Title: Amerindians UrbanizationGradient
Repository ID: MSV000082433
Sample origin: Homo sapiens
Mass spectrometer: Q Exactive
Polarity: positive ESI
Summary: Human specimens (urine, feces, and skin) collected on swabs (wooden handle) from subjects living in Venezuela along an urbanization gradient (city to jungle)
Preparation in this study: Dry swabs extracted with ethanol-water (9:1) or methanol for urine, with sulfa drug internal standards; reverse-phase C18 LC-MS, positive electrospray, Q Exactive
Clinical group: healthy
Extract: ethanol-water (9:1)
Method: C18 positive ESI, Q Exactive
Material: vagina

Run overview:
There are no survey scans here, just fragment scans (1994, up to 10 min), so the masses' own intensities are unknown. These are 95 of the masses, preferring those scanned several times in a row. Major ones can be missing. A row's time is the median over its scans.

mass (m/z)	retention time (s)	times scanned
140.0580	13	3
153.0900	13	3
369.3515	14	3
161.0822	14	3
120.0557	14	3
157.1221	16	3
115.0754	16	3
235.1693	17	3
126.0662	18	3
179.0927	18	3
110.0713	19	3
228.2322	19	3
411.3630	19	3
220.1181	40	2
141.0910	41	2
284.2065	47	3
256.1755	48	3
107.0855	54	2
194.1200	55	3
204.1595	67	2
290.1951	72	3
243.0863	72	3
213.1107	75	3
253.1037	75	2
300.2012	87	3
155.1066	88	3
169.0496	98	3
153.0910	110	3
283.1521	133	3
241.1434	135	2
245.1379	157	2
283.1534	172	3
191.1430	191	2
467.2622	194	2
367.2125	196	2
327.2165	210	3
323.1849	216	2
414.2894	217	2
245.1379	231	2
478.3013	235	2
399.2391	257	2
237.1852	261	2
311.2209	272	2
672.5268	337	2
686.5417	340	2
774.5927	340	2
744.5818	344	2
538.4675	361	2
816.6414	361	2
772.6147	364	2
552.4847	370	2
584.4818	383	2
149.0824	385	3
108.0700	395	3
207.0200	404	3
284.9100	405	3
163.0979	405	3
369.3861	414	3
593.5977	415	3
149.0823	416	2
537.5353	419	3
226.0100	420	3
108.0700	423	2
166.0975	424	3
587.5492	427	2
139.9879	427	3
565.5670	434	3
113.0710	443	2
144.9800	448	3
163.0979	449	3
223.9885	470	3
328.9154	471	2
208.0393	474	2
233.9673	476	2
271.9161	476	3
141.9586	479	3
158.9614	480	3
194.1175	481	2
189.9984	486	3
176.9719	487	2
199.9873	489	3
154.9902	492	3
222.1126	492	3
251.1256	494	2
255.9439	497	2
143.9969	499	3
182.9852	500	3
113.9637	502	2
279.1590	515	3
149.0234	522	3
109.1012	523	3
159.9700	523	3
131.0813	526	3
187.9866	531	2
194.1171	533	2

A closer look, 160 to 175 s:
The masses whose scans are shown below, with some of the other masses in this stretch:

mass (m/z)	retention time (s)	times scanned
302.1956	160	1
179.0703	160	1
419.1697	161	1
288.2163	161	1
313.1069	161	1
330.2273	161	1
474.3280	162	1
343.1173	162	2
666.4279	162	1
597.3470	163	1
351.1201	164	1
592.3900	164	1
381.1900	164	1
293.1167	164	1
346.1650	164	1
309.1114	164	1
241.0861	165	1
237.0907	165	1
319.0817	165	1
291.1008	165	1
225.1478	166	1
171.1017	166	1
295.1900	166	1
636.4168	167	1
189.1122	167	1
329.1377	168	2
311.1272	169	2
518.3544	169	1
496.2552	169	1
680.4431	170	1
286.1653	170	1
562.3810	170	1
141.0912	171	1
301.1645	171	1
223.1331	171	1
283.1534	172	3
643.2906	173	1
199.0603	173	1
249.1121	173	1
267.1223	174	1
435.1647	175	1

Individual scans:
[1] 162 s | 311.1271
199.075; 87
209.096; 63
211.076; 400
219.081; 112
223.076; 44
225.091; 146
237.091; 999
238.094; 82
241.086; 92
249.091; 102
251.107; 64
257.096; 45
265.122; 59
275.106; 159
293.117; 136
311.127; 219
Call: Ion formula C19H19O4+; adduct and structure open. Possibly formed in the source.
Peak formulas, by exact mass: 199.075: C13H11O2+ | 209.096: C15H13O+ | 211.076: C14H11O2+ | 219.081: C16H11O+ (C3H8O3 lost) | 223.076: C15H11O2+ (C4H8O2 lost) | 225.091: C15H13O2+ (C4H6O2 lost) | 237.091: C16H13O2+ (C3H6O2 lost) | 241.086: C15H13O3+ (C4H6O lost) | 249.091: C17H13O2+ (C2H6O2 lost) | 251.107: C17H15O2+ (C2H4O2 lost) | 257.096: C19H13O+ (3 H2O lost) | 265.122: C18H17O2+ (CH2O2 lost) | 275.106: C19H15O2+ (2 H2O lost) | 293.117: C19H17O3+ (H2O lost) | 311.127: C19H19O4+ precursor

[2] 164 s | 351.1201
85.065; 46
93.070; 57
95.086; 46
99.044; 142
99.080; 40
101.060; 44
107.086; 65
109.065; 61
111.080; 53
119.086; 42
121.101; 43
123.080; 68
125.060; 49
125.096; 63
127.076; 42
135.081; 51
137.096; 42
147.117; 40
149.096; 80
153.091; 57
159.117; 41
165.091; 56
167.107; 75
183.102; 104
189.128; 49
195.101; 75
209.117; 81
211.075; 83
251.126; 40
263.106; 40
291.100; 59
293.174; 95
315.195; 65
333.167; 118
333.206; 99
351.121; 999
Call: Ion C19H20NaO5+, likely [M+Na]+ of C19H20O5; structure open. Another ion of the same compound would help confirm this.
Peak formulas, by exact mass: 85.065: C5H9O+ | 93.070: C7H9+ | 95.086: C7H11+ | 99.044: C5H7O2+ | 99.080: C6H11O+ | 101.060: C5H9O2+ | 107.086: C8H11+ | 109.065: C7H9O+ | 111.080: C7H11O+ | 119.086: C9H11+ | 121.101: C9H13+ | 125.060: C7H9O2+ | 125.096: C8H13O+ | 127.076: C7H11O2+ | 135.081: C9H11O+ | 137.096: C9H13O+ | 147.117: C11H15+ | 149.096: C10H13O+ | 153.091: C9H13O2+ | 159.117: C12H15+ | 165.091: C10H13O2+ | 167.107: C10H15O2+ | 183.102: C10H15O3+ | 189.128: C13H17O+ | 195.101: C11H15O3+ | 209.117: C12H17O3+ | 211.075: C14H11O2+ | 291.100: C17H16NaO3+ (C2H4O2 lost) | 351.121: C19H20NaO5+ precursor

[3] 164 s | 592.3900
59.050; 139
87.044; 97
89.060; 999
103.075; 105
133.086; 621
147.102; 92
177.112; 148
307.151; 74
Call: Ion C26H58NO13+, likely [M+NH4]+ of C26H54O13; structure open. Likely class: Organooxygen compounds.
Peak formulas, by exact mass: 59.050: C3H7O+ | 87.044: C4H7O2+ | 89.060: C4H9O2+ | 103.075: C5H11O2+ | 133.086: C6H13O3+ | 147.102: C7H15O3+ | 177.112: C8H17O4+
Structure candidates for C26H54O13 [M+NH4]+, most likely first: CCOCCOCCOCCOCCOCCOCCOCCOCCOCCOCCOCCOCCO, p=43% | OCCOCCOCCOCCOCCOCCCCOCCOCCOCCOCCOCCOCCO, p=5% | something else, p=52%

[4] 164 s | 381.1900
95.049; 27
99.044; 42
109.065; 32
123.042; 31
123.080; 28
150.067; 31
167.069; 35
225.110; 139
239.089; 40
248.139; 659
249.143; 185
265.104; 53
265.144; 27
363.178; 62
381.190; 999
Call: Tentative composition C18H30NaO7+. A better scan would help confirm this.
Peak formulas, by exact mass: 95.049: C6H7O+ | 99.044: C5H7O2+ | 109.065: C7H9O+ | 123.042: C5H8NaO2+ | 167.069: C7H12NaO3+ | 225.110: C10H18NaO4+ | 239.089: C10H16NaO5+ | 265.104: C12H18NaO5+ | 265.144: C15H21O4+ | 363.178: C18H28NaO6+ (H2O lost) | 381.190: C18H30NaO7+ precursor

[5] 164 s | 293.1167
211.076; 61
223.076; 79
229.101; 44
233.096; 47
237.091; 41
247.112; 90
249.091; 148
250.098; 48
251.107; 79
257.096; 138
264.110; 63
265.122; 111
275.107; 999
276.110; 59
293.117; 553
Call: Ion formula C19H17O3+; adduct and structure open.
Peak formulas, by exact mass: 211.076: C14H11O2+ (C5H6O lost) | 223.076: C15H11O2+ (C4H6O lost) | 229.101: C18H13+ (CH2O2 + H2O lost) | 233.096: C17H13O+ (C2H4O2 lost) | 237.091: C16H13O2+ (C3H4O lost) | 247.112: C18H15O+ (CH2O2 lost) | 249.091: C17H13O2+ (C2H4O lost) | 251.107: C17H15O2+ (C2H2O lost) | 257.096: C19H13O+ (2 H2O lost) | 265.122: C18H17O2+ (CO lost) | 275.107: C19H15O2+ (H2O lost) | 293.117: C19H17O3+ precursor

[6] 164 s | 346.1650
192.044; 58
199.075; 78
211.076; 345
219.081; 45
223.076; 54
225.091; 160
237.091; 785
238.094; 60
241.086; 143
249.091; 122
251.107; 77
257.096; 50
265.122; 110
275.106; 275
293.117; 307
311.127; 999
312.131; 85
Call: Elutes with scan 2, and together they fit one molecule, C19H20O5, as [M+Na]+ there and [M+NH4]+ here. The ion is then C19H24NO5+.
Peak formulas, by exact mass: 199.075: C13H11O2+ | 211.076: C14H11O2+ | 219.081: C16H11O+ | 225.091: C15H13O2+ | 237.091: C16H13O2+ | 241.086: C15H13O3+ | 249.091: C17H13O2+ | 251.107: C17H15O2+ | 257.096: C19H13O+ | 265.122: C18H17O2+ | 275.106: C19H15O2+ | 293.117: C19H17O3+ (2 H2O + NH3 lost) | 311.127: C19H19O4+ (H2O + NH3 lost)

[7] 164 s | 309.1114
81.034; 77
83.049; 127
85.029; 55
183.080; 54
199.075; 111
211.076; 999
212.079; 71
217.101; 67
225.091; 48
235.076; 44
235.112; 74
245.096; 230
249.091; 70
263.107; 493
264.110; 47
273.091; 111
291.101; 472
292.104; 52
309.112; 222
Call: Ion formula C19H17O4+; adduct and structure open.
Peak formulas, by exact mass: 81.034: C5H5O+ | 83.049: C5H7O+ | 85.029: C4H5O2+ | 183.080: C13H11O+ | 199.075: C13H11O2+ | 211.076: C14H11O2+ (C5H6O2 lost) | 217.101: C17H13+ (C2H4O4 lost) | 225.091: C15H13O2+ (C4H4O2 lost) | 235.076: C16H11O2+ (C3H6O2 lost) | 235.112: C17H15O+ (C2H2O3 lost) | 245.096: C18H13O+ (CH2O2 + H2O lost) | 249.091: C17H13O2+ (C2H4O2 lost) | 263.107: C18H15O2+ (CH2O2 lost) | 273.091: C19H13O2+ (2 H2O lost) | 291.101: C19H15O3+ (H2O lost) | 309.112: C19H17O4+ precursor

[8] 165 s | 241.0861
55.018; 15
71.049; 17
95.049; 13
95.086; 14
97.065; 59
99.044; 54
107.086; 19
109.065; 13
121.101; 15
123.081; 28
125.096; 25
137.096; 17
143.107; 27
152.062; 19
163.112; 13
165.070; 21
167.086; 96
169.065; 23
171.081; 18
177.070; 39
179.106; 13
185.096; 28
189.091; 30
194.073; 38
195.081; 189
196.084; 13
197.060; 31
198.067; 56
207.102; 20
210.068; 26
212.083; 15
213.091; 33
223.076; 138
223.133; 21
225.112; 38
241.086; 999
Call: Ion formula C15H13O3+; adduct and structure open.
Peak formulas, by exact mass: 55.018: C3H3O+ | 71.049: C4H7O+ | 95.049: C6H7O+ | 99.044: C5H7O2+ | 109.065: C7H9O+ | 165.070: C13H9+ (C2H4O3 lost) | 167.086: C13H11+ (C2H2O3 lost) | 169.065: C12H9O+ (C3H4O2 lost) | 171.081: C12H11O+ (C3H2O2 lost) | 177.070: C14H9+ (CH2O2 + H2O lost) | 185.096: C13H13O+ (C2O2 lost) | 194.073: C14H10O+• | 195.081: C14H11O+ (CH2O2 lost) | 197.060: C13H9O2+ (C2H4O lost) | 198.067: C13H10O2+• | 210.068: C14H10O2+• | 213.091: C14H13O2+ (CO lost) | 223.076: C15H11O2+ (H2O lost) | 241.086: C15H13O3+ precursor

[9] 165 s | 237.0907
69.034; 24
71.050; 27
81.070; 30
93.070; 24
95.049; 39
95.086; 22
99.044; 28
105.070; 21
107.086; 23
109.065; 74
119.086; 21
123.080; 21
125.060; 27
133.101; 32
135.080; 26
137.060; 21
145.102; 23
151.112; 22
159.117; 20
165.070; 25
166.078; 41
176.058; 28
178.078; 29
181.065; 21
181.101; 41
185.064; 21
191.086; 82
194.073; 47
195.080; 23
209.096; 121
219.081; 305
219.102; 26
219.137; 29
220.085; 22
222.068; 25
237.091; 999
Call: Ion formula C16H13O2+; adduct and structure open.
Peak formulas, by exact mass: 69.034: C4H5O+ | 71.050: C4H7O+ | 95.049: C6H7O+ | 99.044: C5H7O2+ | 105.070: C8H9+ | 137.060: C8H9O2+ | 165.070: C13H9+ (C3H4O2 lost) | 166.078: C13H10+• | 181.065: C13H9O+ (C3H4O lost) | 181.101: C14H13+ (C2O2 lost) | 191.086: C15H11+ (CH2O2 lost) | 194.073: C14H10O+• | 195.080: C14H11O+ (C2H2O lost) | 209.096: C15H13O+ (CO lost) | 219.081: C16H11O+ (H2O lost) | 237.091: C16H13O2+ precursor

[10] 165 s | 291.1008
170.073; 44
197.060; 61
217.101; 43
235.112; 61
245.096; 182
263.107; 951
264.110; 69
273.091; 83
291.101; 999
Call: Ion formula C19H15O3+; adduct and structure open.
Peak formulas, by exact mass: 197.060: C13H9O2+ (C6H6O lost) | 217.101: C17H13+ (C2H2O3 lost) | 235.112: C17H15O+ (C2O2 lost) | 245.096: C18H13O+ (CH2O2 lost) | 263.107: C18H15O2+ (CO lost) | 273.091: C19H13O2+ (H2O lost) | 291.101: C19H15O3+ precursor

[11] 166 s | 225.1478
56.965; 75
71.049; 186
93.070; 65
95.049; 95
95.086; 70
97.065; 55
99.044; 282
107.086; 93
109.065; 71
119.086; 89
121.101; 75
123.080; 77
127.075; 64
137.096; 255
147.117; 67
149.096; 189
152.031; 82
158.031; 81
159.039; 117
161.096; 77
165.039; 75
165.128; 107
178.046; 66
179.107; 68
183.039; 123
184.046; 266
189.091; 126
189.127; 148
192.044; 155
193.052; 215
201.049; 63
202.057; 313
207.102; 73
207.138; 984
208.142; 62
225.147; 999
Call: Neutral losses: H2O to 207.138, 2 H2O to 189.127, C2H4O2 to 165.128. Low-mass fragments fit 147.117 C11H15+, 121.101 C9H13+, 119.086 C9H11+, 107.086 C8H11+, 95.086 C7H11+, 93.070 C7H9+, 71.049 C4H7O+.

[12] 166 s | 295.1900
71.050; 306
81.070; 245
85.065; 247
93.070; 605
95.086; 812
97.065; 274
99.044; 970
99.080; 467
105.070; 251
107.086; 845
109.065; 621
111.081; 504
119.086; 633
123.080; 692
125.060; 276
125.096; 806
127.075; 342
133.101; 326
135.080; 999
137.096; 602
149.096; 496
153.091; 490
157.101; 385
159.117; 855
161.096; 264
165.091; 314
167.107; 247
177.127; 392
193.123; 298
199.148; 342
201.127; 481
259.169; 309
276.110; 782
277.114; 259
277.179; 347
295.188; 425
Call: Ion C17H27O4+, likely [M+H]+ of C17H26O4; structure open.
Peak formulas, by exact mass: 71.050: C4H7O+ | 81.070: C6H9+ | 85.065: C5H9O+ | 93.070: C7H9+ | 95.086: C7H11+ | 97.065: C6H9O+ | 99.044: C5H7O2+ | 99.080: C6H11O+ | 105.070: C8H9+ | 107.086: C8H11+ | 109.065: C7H9O+ | 111.081: C7H11O+ | 119.086: C9H11+ | 125.060: C7H9O2+ | 125.096: C8H13O+ | 127.075: C7H11O2+ | 133.101: C10H13+ | 135.080: C9H11O+ | 137.096: C9H13O+ | 149.096: C10H13O+ | 153.091: C9H13O2+ | 157.101: C12H13+ | 159.117: C12H15+ | 161.096: C11H13O+ | 165.091: C10H13O2+ | 167.107: C10H15O2+ | 177.127: C12H17O+ | 193.123: C12H17O2+ | 199.148: C15H19+ | 201.127: C14H17O+ | 259.169: C17H23O2+ (2 H2O lost) | 277.179: C17H25O3+ (H2O lost) | 295.188: C17H27O4+ precursor

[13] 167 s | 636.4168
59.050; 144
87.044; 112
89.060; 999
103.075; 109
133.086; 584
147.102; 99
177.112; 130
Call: Ion C28H62NO14+, likely [M+NH4]+ of C28H58O14; structure open.
Peak formulas, by exact mass: 59.050: C3H7O+ | 87.044: C4H7O2+ | 89.060: C4H9O2+ | 103.075: C5H11O2+ | 133.086: C6H13O3+ | 147.102: C7H15O3+ | 177.112: C8H17O4+
Structure candidates for C28H58O14 [M+NH4]+, most likely first: CCOCCOCCOCCOCCOCCOCCOCCOCCOCCOCCOCCOCCOCCO, p=19% | OCCOCCOCCOCCOCCOCCOCCCCOCCOCCOCCOCCOCCOCCO (in silico), p=13% | something else, p=68%

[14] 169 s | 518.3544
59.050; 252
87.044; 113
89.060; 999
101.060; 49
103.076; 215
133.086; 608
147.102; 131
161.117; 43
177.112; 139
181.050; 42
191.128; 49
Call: Ion C23H52NO11+, likely [M+NH4]+ of C23H48O11; structure open. Likely class: Organooxygen compounds.
Peak formulas, by exact mass: 59.050: C3H7O+ | 87.044: C4H7O2+ | 89.060: C4H9O2+ | 101.060: C5H9O2+ | 103.076: C5H11O2+ | 133.086: C6H13O3+ | 147.102: C7H15O3+ | 161.117: C8H17O3+ | 177.112: C8H17O4+ | 181.050: C9H9O4+ | 191.128: C9H19O4+

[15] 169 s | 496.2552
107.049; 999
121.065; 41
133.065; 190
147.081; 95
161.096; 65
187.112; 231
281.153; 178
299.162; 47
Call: Tentatively OCC1OC(OC(CCc2ccc(O)cc2)CC(O)CCc2ccc(O)cc2)C(O)C(O)C1O or a related isomer (C25H34O9, [M+NH4]+).
Peak formulas, by exact mass: 107.049: C7H7O+ | 121.065: C8H9O+ | 133.065: C9H9O+ | 147.081: C10H11O+ | 161.096: C11H13O+ | 187.112: C13H15O+

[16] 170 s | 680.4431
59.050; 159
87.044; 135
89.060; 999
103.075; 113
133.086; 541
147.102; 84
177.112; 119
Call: Ion C30H66NO15+, likely [M+NH4]+ of C30H62O15; structure open. Likely class: Organooxygen compounds.
Peak formulas, by exact mass: 59.050: C3H7O+ | 87.044: C4H7O2+ | 89.060: C4H9O2+ | 103.075: C5H11O2+ | 133.086: C6H13O3+ | 147.102: C7H15O3+ | 177.112: C8H17O4+
Structure candidates for C30H62O15 [M+NH4]+, most likely first: CCOCCOCCOCCOCCOCCOCCOCCOCCOCCOCCOCCOCCOCCOCCO, p=43% | OCCOCCOCCOCCOCCOCCOCCCCOCCOCCOCCOCCOCCOCCOCCO, p=17% | something else, p=40%

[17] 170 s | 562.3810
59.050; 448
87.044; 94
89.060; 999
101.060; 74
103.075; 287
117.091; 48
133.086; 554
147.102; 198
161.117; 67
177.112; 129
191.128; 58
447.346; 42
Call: Ion C25H56NO12+, likely [M+NH4]+ of C25H52O12; structure open. Likely class: Organooxygen compounds.
Peak formulas, by exact mass: 59.050: C3H7O+ | 87.044: C4H7O2+ | 89.060: C4H9O2+ | 101.060: C5H9O2+ | 103.075: C5H11O2+ | 117.091: C6H13O2+ | 133.086: C6H13O3+ | 147.102: C7H15O3+ | 161.117: C8H17O3+ | 177.112: C8H17O4+ | 191.128: C9H19O4+
Structure candidates for C25H52O12 [M+NH4]+, most likely first: CC(C)OCCOCCOCCOCCOCCOCCOCCOCCOCCOCCOCCO, p=6% | CCOCCOCCOCCOCCOCCOCCOCCOCCOCCOCCOCCOC, p=5% | CC(COCCOCCOCCOCCOCCO)OCC(C)OCC(C)OCCOCCOCCO (in silico), p=4% | something else, p=85%

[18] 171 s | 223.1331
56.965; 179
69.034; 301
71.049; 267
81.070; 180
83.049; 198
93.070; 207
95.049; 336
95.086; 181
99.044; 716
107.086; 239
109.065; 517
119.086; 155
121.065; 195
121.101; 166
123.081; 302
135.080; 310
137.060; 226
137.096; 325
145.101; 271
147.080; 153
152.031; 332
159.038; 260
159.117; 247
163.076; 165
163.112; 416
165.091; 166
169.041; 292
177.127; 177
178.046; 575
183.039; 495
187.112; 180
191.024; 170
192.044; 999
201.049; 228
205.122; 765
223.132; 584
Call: Ion formula C13H19O3+; adduct and structure open.
Peak formulas, by exact mass: 69.034: C4H5O+ | 71.049: C4H7O+ | 81.070: C6H9+ | 83.049: C5H7O+ | 93.070: C7H9+ | 95.049: C6H7O+ | 95.086: C7H11+ | 99.044: C5H7O2+ | 107.086: C8H11+ | 109.065: C7H9O+ | 119.086: C9H11+ | 121.065: C8H9O+ | 121.101: C9H13+ | 135.080: C9H11O+ (C4H8O2 lost) | 137.060: C8H9O2+ (C5H10O lost) | 137.096: C9H13O+ (C4H6O2 lost) | 145.101: C11H13+ (C2H6O3 lost) | 147.080: C10H11O+ (C3H8O2 lost) | 159.117: C12H15+ (CH2O2 + H2O lost) | 163.076: C10H11O2+ (C3H8O lost) | 163.112: C11H15O+ (C2H4O2 lost) | 165.091: C10H13O2+ (C3H6O lost) | 177.127: C12H17O+ (CH2O2 lost) | 187.112: C13H15O+ (2 H2O lost) | 205.122: C13H17O2+ (H2O lost) | 223.132: C13H19O3+ precursor
Structure candidates for C13H18O3 [M+H]+, most likely first: CC(=O)C=CC1C(C)(C)CC(=O)CC12CO2, p=5% | CC1=CC=C2OC(C)(O1)C(=O)CCC2(C)C, p=5% | something else, p=90%

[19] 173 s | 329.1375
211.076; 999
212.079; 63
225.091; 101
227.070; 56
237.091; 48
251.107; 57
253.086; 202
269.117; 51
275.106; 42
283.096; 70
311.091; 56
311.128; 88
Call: Appears at about the same time as scan 2, and together they fit one molecule, C19H20O5, as [M+Na]+ there and [M+H]+ here. So this ion is probably C19H21O5+.
Peak formulas, by exact mass: 211.076: C14H11O2+ | 225.091: C15H13O2+ | 227.070: C14H11O3+ | 237.091: C16H13O2+ (C3H8O3 lost) | 251.107: C17H15O2+ (C2H6O3 lost) | 253.086: C16H13O3+ (C3H8O2 lost) | 269.117: C17H17O3+ (C2H4O2 lost) | 275.106: C19H15O2+ (3 H2O lost) | 283.096: C17H15O4+ (C2H6O lost) | 311.128: C19H19O4+ (H2O lost)

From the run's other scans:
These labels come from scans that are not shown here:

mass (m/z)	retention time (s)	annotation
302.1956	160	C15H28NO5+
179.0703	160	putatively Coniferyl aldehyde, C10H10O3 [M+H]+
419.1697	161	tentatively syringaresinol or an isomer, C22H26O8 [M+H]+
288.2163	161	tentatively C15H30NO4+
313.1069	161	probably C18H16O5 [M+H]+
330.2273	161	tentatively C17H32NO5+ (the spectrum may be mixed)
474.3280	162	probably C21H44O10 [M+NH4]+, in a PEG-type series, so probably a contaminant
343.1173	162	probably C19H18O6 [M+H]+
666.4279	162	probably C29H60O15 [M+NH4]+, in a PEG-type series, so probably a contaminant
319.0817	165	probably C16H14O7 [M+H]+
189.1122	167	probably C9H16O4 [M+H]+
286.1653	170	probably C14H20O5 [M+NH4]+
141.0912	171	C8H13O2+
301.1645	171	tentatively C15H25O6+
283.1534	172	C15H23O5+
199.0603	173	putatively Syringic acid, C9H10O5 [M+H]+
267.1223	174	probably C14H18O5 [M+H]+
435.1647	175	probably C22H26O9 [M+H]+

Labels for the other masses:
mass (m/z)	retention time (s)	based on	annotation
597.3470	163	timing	probably [M+Na]+ of the molecule that gives 592.3900 (C26H54O13), in a PEG-type series, so probably a contaminant
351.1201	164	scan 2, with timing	probably [M+Na]+ of the molecule that gives 346.1650 (C19H20O5)
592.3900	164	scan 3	probably C26H54O13 [M+NH4]+, in a PEG-type series, so probably a contaminant
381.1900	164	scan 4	tentatively C18H30NaO7+
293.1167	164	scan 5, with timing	probably [M+H-2H2O]+ of the molecule that gives 346.1650 (C19H20O5)
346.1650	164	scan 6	probably C19H20O5 [M+NH4]+
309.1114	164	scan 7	C19H17O4+
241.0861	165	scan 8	C15H13O3+
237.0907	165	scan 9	C16H13O2+
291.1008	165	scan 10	C19H15O3+
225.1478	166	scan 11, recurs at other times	unknown (perhaps background, or a peak's tail)
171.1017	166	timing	probably [M+H-H2O]+ of the molecule that gives 189.1122 (C9H16O4)
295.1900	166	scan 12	probably C17H26O4 [M+H]+
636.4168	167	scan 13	probably C28H58O14 [M+NH4]+, in a PEG-type series, so probably a contaminant
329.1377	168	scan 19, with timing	probably [M+H]+ of the molecule that gives 346.1650 (C19H20O5)
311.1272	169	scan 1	C19H19O4+
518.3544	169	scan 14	probably C23H48O11 [M+NH4]+, in a PEG-type series, so probably a contaminant
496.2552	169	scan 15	tentatively OCC1OC(OC(CCc2ccc(O)cc2)CC(O)CCc2ccc(O)cc2)C(O)C(O)C1O or an isomer, C25H34O9 [M+NH4]+
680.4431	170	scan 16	probably C30H62O15 [M+NH4]+, in a PEG-type series, so probably a contaminant
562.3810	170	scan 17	probably C25H52O12 [M+NH4]+, in a PEG-type series, so probably a contaminant
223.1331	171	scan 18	C13H19O3+
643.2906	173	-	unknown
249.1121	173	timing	probably [M+H-H2O]+ of the molecule that gives 267.1223 (C14H18O5)

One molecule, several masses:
- At 164 s, 2 masses probably come from one molecule, C26H54O13, in a PEG-type series, so probably a contaminant: 592.3900 [M+NH4]+ and 597.3470 [M+Na]+.
- At 164 s, 4 masses probably come from one molecule, C19H20O5: 346.1650 [M+NH4]+, 329.1377 [M+H]+, 351.1201 [M+Na]+ and 293.1167 [M+H-2H2O]+.
- At 167 s, 2 masses probably come from one molecule, C9H16O4: 189.1122 [M+H]+ and 171.1017 [M+H-H2O]+.
- At 174 s, 2 masses probably come from one molecule, C14H18O5: 267.1223 [M+H]+ and 249.1121 [M+H-H2O]+.